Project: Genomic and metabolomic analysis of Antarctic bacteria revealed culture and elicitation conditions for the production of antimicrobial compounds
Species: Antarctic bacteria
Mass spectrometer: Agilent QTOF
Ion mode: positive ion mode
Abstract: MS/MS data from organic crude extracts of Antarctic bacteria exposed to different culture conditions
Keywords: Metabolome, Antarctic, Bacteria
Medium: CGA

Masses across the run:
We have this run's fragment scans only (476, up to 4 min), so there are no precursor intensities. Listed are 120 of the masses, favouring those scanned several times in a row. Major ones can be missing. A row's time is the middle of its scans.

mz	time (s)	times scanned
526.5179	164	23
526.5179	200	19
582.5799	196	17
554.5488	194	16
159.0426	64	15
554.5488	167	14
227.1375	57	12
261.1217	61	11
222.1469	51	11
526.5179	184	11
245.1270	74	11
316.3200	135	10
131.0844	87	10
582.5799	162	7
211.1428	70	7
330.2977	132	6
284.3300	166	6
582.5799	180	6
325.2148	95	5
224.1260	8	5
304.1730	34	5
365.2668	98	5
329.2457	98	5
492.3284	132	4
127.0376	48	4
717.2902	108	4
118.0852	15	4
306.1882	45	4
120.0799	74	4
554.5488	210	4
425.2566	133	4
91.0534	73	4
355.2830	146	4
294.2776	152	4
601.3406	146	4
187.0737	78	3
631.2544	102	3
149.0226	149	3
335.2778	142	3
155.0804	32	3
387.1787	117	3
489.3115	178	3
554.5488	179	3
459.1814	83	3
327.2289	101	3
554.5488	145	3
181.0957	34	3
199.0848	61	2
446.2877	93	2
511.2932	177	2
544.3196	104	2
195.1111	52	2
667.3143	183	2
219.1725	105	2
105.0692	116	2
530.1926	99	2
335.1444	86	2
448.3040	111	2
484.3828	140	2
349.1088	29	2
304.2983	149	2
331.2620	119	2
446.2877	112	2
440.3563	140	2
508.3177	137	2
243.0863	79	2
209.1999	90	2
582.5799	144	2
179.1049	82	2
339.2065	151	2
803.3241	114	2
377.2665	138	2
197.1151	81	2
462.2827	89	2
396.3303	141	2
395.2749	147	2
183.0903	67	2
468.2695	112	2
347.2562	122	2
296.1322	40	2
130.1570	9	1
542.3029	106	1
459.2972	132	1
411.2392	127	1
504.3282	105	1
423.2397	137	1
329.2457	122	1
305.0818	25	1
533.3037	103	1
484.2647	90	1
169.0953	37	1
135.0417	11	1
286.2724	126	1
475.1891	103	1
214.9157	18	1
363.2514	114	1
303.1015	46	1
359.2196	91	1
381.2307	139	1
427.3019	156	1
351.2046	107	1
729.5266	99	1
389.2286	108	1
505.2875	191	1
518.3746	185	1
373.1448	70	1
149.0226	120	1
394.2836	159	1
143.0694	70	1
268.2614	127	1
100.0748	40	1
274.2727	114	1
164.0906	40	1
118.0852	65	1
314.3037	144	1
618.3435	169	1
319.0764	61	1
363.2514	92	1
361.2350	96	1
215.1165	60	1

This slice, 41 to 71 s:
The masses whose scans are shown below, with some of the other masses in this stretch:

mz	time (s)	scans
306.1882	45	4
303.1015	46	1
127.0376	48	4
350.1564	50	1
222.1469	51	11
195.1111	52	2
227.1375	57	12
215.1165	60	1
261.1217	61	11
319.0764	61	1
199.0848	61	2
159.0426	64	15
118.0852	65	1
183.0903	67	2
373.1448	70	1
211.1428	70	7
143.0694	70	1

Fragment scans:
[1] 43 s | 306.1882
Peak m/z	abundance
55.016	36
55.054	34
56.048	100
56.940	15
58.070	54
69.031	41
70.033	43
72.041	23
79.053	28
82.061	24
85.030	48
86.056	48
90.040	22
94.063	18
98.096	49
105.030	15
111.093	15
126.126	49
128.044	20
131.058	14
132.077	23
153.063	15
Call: Precursor loses C6H12O6 to 126.126. Small ions: 126.126 C8H16N+, 98.096 C6H12N+, 56.048 C3H6N+, 55.054 C4H7+, 55.016 C3H3O+.

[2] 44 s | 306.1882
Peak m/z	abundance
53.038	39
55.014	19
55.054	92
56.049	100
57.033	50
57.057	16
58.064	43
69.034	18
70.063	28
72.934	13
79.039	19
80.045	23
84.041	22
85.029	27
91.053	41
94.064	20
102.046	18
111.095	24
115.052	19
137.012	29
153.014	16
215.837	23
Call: Small ions: 85.029 C4H5O2+, 79.039 C2H7O3+, 58.064 C3H8N+, 57.033 C3H5O+, 56.049 C3H6N+, 55.054 C4H7+. Formula candidates: C14H28NO6+, score 0.24.

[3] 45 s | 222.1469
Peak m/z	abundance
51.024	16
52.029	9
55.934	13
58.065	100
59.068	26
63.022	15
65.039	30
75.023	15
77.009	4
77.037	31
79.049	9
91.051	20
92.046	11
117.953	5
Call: Ion formula probably C13H20NO2+.
Peak assignments: m/z 65.039 C5H5+; m/z 63.022 C5H3+; m/z 58.065 C3H8N+; m/z 51.024 C4H3+

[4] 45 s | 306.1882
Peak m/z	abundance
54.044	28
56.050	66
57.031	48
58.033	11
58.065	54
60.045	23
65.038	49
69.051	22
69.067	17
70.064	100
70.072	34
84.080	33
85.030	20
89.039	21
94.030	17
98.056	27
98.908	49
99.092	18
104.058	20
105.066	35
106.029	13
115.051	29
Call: Small ions: 99.092 C5H11N2+, 89.039 C7H5+, 85.030 C4H5O2+, 84.080 C5H10N+, 70.064 C4H8N+, 60.045 C2H6NO+, 58.065 C3H8N+, 56.050 C3H6N+. Formula candidates: C14H28NO6+, score 0.16.

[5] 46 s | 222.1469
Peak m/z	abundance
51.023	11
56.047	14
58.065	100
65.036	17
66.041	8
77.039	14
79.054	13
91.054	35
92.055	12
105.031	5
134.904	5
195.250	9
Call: Ion formula probably C13H20NO2+. This scan alone may not settle the call.
Peak assignments: m/z 91.054 C7H7+; m/z 79.054 C6H7+; m/z 77.039 C6H5+; m/z 58.065 C3H8N+; m/z 51.023 C4H3+

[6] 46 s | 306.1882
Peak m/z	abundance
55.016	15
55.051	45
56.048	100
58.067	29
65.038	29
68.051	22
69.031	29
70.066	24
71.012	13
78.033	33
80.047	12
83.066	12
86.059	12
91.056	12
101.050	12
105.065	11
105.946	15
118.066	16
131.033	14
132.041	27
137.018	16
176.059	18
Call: Small ions: 118.066 C8H8N+, 86.059 C4H8NO+, 71.012 C3H3O2+, 70.066 C4H8N+, 68.051 C4H6N+, 56.048 C3H6N+.

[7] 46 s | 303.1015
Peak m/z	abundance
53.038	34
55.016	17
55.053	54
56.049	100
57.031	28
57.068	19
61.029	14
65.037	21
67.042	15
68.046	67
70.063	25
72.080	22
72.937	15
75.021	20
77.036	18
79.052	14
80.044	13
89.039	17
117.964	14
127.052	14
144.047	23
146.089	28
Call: Small ions: 89.039 C7H5+, 72.080 C4H10N+, 61.029 C2H5O2+, 57.068 C4H9+, 56.049 C3H6N+, 55.053 C4H7+.

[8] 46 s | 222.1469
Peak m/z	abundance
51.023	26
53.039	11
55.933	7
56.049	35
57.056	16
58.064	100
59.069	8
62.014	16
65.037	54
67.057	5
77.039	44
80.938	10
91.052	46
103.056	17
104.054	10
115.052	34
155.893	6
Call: Ion formula probably C13H20NO2+.
Peak assignments: m/z 77.039 C6H5+; m/z 65.037 C5H5+; m/z 58.064 C3H8N+; m/z 56.049 C3H6N+; m/z 53.039 C4H5+; m/z 51.023 C4H3+

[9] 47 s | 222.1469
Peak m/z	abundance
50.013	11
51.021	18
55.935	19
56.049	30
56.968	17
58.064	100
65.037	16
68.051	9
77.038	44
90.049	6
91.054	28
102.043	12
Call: Ion formula probably C13H20NO2+.
Peak assignments: m/z 91.054 C7H7+; m/z 77.038 C6H5+; m/z 58.064 C3H8N+; m/z 56.049 C3H6N+; m/z 51.021 C4H3+

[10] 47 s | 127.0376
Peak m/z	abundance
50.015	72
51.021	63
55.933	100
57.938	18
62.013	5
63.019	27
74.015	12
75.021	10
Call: Ion formula C6H7O3+; adduct and structure open.
Peak assignments: m/z 51.021 C4H3+ (C2H4O3 lost)

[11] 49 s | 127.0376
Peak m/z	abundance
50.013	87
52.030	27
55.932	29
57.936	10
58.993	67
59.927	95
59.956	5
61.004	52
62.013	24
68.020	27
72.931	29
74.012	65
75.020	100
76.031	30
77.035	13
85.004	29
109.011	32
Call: Ion formula C6H7O3+; adduct and structure open. This scan alone may not settle the call. Much of the strong signal is not assigned to this ion.

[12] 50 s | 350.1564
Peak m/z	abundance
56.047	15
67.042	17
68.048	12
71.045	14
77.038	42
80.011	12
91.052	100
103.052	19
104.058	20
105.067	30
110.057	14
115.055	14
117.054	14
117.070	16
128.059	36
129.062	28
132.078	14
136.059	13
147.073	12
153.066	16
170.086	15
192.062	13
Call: Small ions: 117.054 C5H9O3+, 77.038 C6H5+.

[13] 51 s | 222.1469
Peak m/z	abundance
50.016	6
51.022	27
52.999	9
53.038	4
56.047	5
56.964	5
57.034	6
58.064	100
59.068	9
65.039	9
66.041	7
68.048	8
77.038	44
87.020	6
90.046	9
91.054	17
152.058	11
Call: Ion formula probably C13H20NO2+.
Peak assignments: m/z 91.054 C7H7+; m/z 77.038 C6H5+; m/z 68.048 C4H6N+; m/z 65.039 C5H5+; m/z 58.064 C3H8N+; m/z 57.034 C3H5O+; m/z 53.038 C4H5+; m/z 51.022 C4H3+

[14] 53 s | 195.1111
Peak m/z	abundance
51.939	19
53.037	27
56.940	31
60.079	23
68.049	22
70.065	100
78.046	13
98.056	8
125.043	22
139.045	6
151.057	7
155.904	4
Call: Ion formula probably C10H15N2O2+.
Peak assignments: m/z 70.065 C4H8N+; m/z 68.049 C4H6N+; m/z 60.079 C3H10N+; m/z 53.037 C4H5+
Chance of each structure for C10H14N2O2 [M+H]+: O=C1C2CCCN2C(=O)C2CCCN12: 0.35; other: 0.65

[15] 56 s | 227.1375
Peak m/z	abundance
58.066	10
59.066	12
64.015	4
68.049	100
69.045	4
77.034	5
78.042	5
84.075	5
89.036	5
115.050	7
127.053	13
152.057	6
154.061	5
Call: [M+H]+ of C11H18N2O3; a weak lead is cyclo(L-Leu-L-4-Hyp), CC(C)CC1NC(=O)C2CC(O)CN2C1=O or something close to it. Likely class: Carboxylic acids and derivatives. This scan alone may not settle the call.
Peak assignments: m/z 127.053 C10H7+; m/z 115.050 C4H7N2O2+; m/z 89.036 C2H5N2O2+; m/z 69.045 C3H5N2+; m/z 68.049 C4H6N+; m/z 58.066 C3H8N+
Chance of each structure for C11H18N2O3 [M+H]+: cyclo(L-Leu-L-4-Hyp), CC(C)CC1NC(=O)C2CC(O)CN2C1=O: 0.21; CC(C)CC1NC(=O)C2C(O)CCN2C1=O: 0.05; CCC(C)C1NC(=O)C2CC(O)CN2C1=O: 0.04; CCC(C)C1NC(=O)C2C(O)CCN2C1=O: 0.04; other: 0.66

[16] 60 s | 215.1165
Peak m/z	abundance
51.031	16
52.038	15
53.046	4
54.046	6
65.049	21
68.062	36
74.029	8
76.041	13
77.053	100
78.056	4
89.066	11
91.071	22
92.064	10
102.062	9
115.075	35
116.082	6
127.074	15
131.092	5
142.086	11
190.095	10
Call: Ion formula probably C13H15N2O+. This scan alone may not settle the call. Much of the strong signal is not assigned to this ion.

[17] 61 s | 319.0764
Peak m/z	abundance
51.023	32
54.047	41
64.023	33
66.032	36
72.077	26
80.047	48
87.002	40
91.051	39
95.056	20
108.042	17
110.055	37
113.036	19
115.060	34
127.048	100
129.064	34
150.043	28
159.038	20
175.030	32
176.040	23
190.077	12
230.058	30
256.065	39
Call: Small ions: 51.023 C4H3+.

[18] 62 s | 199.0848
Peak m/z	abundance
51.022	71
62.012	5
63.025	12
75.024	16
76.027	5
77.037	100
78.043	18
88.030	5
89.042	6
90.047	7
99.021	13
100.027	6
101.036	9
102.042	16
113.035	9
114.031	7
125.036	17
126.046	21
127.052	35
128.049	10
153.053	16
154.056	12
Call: C12H11N2O+; most likely C12H10N2O as [M+H]+. No structure assigned.
Peak assignments: m/z 128.049 C9H6N+ (C3H5NO lost); m/z 127.052 C10H7+ (C2H4N2O lost); m/z 77.037 C6H5+; m/z 51.022 C4H3+

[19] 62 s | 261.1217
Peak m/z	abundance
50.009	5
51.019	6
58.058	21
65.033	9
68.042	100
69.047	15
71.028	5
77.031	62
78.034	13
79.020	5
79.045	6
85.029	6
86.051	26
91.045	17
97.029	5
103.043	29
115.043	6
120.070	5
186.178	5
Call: Ion formula probably C14H17N2O3+. This scan alone may not settle the call. Much of the strong signal is not assigned to this ion.

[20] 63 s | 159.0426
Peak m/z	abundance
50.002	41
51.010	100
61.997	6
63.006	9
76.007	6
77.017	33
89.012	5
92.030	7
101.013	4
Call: Ion formula C10H7O2+; adduct and structure open. This scan alone may not settle the call. Much of the strong signal is not assigned to this ion.

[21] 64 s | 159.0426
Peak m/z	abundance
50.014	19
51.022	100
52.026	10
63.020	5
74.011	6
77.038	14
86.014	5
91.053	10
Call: Ion formula C10H7O2+; adduct and structure open.
Peak assignments: m/z 77.038 C6H5+ (C4H2O2 lost); m/z 51.022 C4H3+
Chance of each structure for C10H6O2 [M+H]+: 4-oxo-4-phenylbut-2-ynal, O=CC#CC(=O)c1ccccc1: 0.06; 1,4-Naphthoquinone, O=C1C=CC(=O)c2ccccc21: 0.04; other: 0.90

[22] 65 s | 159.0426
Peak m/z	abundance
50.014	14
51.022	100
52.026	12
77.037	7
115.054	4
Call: Ion formula C10H7O2+; adduct and structure open.
Peak assignments: m/z 115.054 C9H7+ (CO2 lost); m/z 77.037 C6H5+ (C4H2O2 lost); m/z 51.022 C4H3+
Chance of each structure for C10H6O2 [M+H]+: 4-oxo-4-phenylbut-2-ynal, O=CC#CC(=O)c1ccccc1: 0.06; 1,4-Naphthoquinone, O=C1C=CC(=O)c2ccccc21: 0.04; other: 0.90

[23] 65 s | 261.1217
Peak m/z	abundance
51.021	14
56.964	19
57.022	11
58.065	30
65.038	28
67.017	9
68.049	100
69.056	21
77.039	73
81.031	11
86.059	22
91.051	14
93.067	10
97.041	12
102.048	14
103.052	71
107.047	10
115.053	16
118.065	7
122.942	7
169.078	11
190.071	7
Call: C14H17N2O3+; most likely C14H16N2O3 as [M+H]+. No structure assigned. Likely class: Carboxylic acids and derivatives.
Peak assignments: m/z 118.065 C8H8N+; m/z 115.053 C9H7+; m/z 103.052 C8H7+; m/z 91.051 C2H7N2O2+; m/z 86.059 C4H8NO+; m/z 77.039 C6H5+; m/z 68.049 C4H6N+; m/z 67.017 C4H3O+; m/z 65.038 C5H5+; m/z 58.065 C3H8N+
Chance of each structure for C14H16N2O3 [M+H]+: cyclo(Phe-4-Hyp), O=C1C(Cc2ccccc2)N=C(O)C2CC(O)CN12: 0.33; cyclo(-L-Phe-D-6-Hyp), O=C1C(Cc2ccccc2)N=C(O)C2(O)CCCN12: 0.07; CC12CCC(=O)N1C(Cc1ccccc1)C(=O)N2O: 0.06; O=C1NC(Cc2ccccc2)C(=O)N2CCC(O)C12: 0.05; other: 0.49

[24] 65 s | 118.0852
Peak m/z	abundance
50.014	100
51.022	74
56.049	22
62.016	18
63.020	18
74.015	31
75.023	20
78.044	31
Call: Ion formula probably C5H12NO2+.
Peak assignments: m/z 56.049 C3H6N+ (C2H6O2 lost); m/z 51.022 C4H3+

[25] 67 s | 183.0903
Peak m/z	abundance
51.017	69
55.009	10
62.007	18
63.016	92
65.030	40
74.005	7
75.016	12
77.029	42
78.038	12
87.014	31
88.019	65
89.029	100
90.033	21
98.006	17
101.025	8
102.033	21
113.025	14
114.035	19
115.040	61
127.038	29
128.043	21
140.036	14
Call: Ion formula C12H11N2+; adduct and structure open. This scan alone may not settle the call. Much of the strong signal is not assigned to this ion.

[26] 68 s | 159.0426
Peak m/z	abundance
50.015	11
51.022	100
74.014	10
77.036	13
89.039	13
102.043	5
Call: Ion formula C10H7O2+; adduct and structure open.
Peak assignments: m/z 89.039 C7H5+ (C3H2O2 lost); m/z 51.022 C4H3+
Chance of each structure for C10H6O2 [M+H]+: 4-oxo-4-phenylbut-2-ynal, O=CC#CC(=O)c1ccccc1: 0.06; 1,4-Naphthoquinone, O=C1C=CC(=O)c2ccccc21: 0.04; other: 0.90

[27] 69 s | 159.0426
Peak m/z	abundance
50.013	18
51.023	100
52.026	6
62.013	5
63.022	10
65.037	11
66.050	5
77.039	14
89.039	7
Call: Ion formula C10H7O2+; adduct and structure open.
Peak assignments: m/z 89.039 C7H5+ (C3H2O2 lost); m/z 77.039 C6H5+ (C4H2O2 lost); m/z 63.022 C5H3+ (C5H4O2 lost); m/z 51.023 C4H3+
Chance of each structure for C10H6O2 [M+H]+: 4-oxo-4-phenylbut-2-ynal, O=CC#CC(=O)c1ccccc1: 0.06; 1,4-Naphthoquinone, O=C1C=CC(=O)c2ccccc21: 0.04; other: 0.90

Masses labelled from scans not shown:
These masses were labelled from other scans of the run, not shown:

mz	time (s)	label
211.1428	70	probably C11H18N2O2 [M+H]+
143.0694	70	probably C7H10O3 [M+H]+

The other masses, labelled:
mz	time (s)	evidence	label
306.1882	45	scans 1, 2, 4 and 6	unlabelled
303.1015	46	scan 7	unlabelled
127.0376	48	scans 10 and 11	C6H7O3+
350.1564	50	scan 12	unlabelled
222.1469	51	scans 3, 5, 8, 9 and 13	tentatively C13H20NO2+
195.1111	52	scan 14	tentatively C10H15N2O2+
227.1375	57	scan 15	tentatively cyclo(L-Leu-L-4-Hyp) or an isomer, C11H18N2O3 [M+H]+
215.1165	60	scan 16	tentatively C13H15N2O+ (the spectrum may be mixed)
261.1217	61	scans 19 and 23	probably C14H16N2O3 [M+H]+
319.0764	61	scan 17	unlabelled
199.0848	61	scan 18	probably C12H10N2O [M+H]+
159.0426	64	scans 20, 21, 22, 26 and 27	probably C10H7O2+ (the spectrum may be mixed)
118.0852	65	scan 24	tentatively C5H12NO2+
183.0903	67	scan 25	probably C12H11N2+ (the spectrum may be mixed)
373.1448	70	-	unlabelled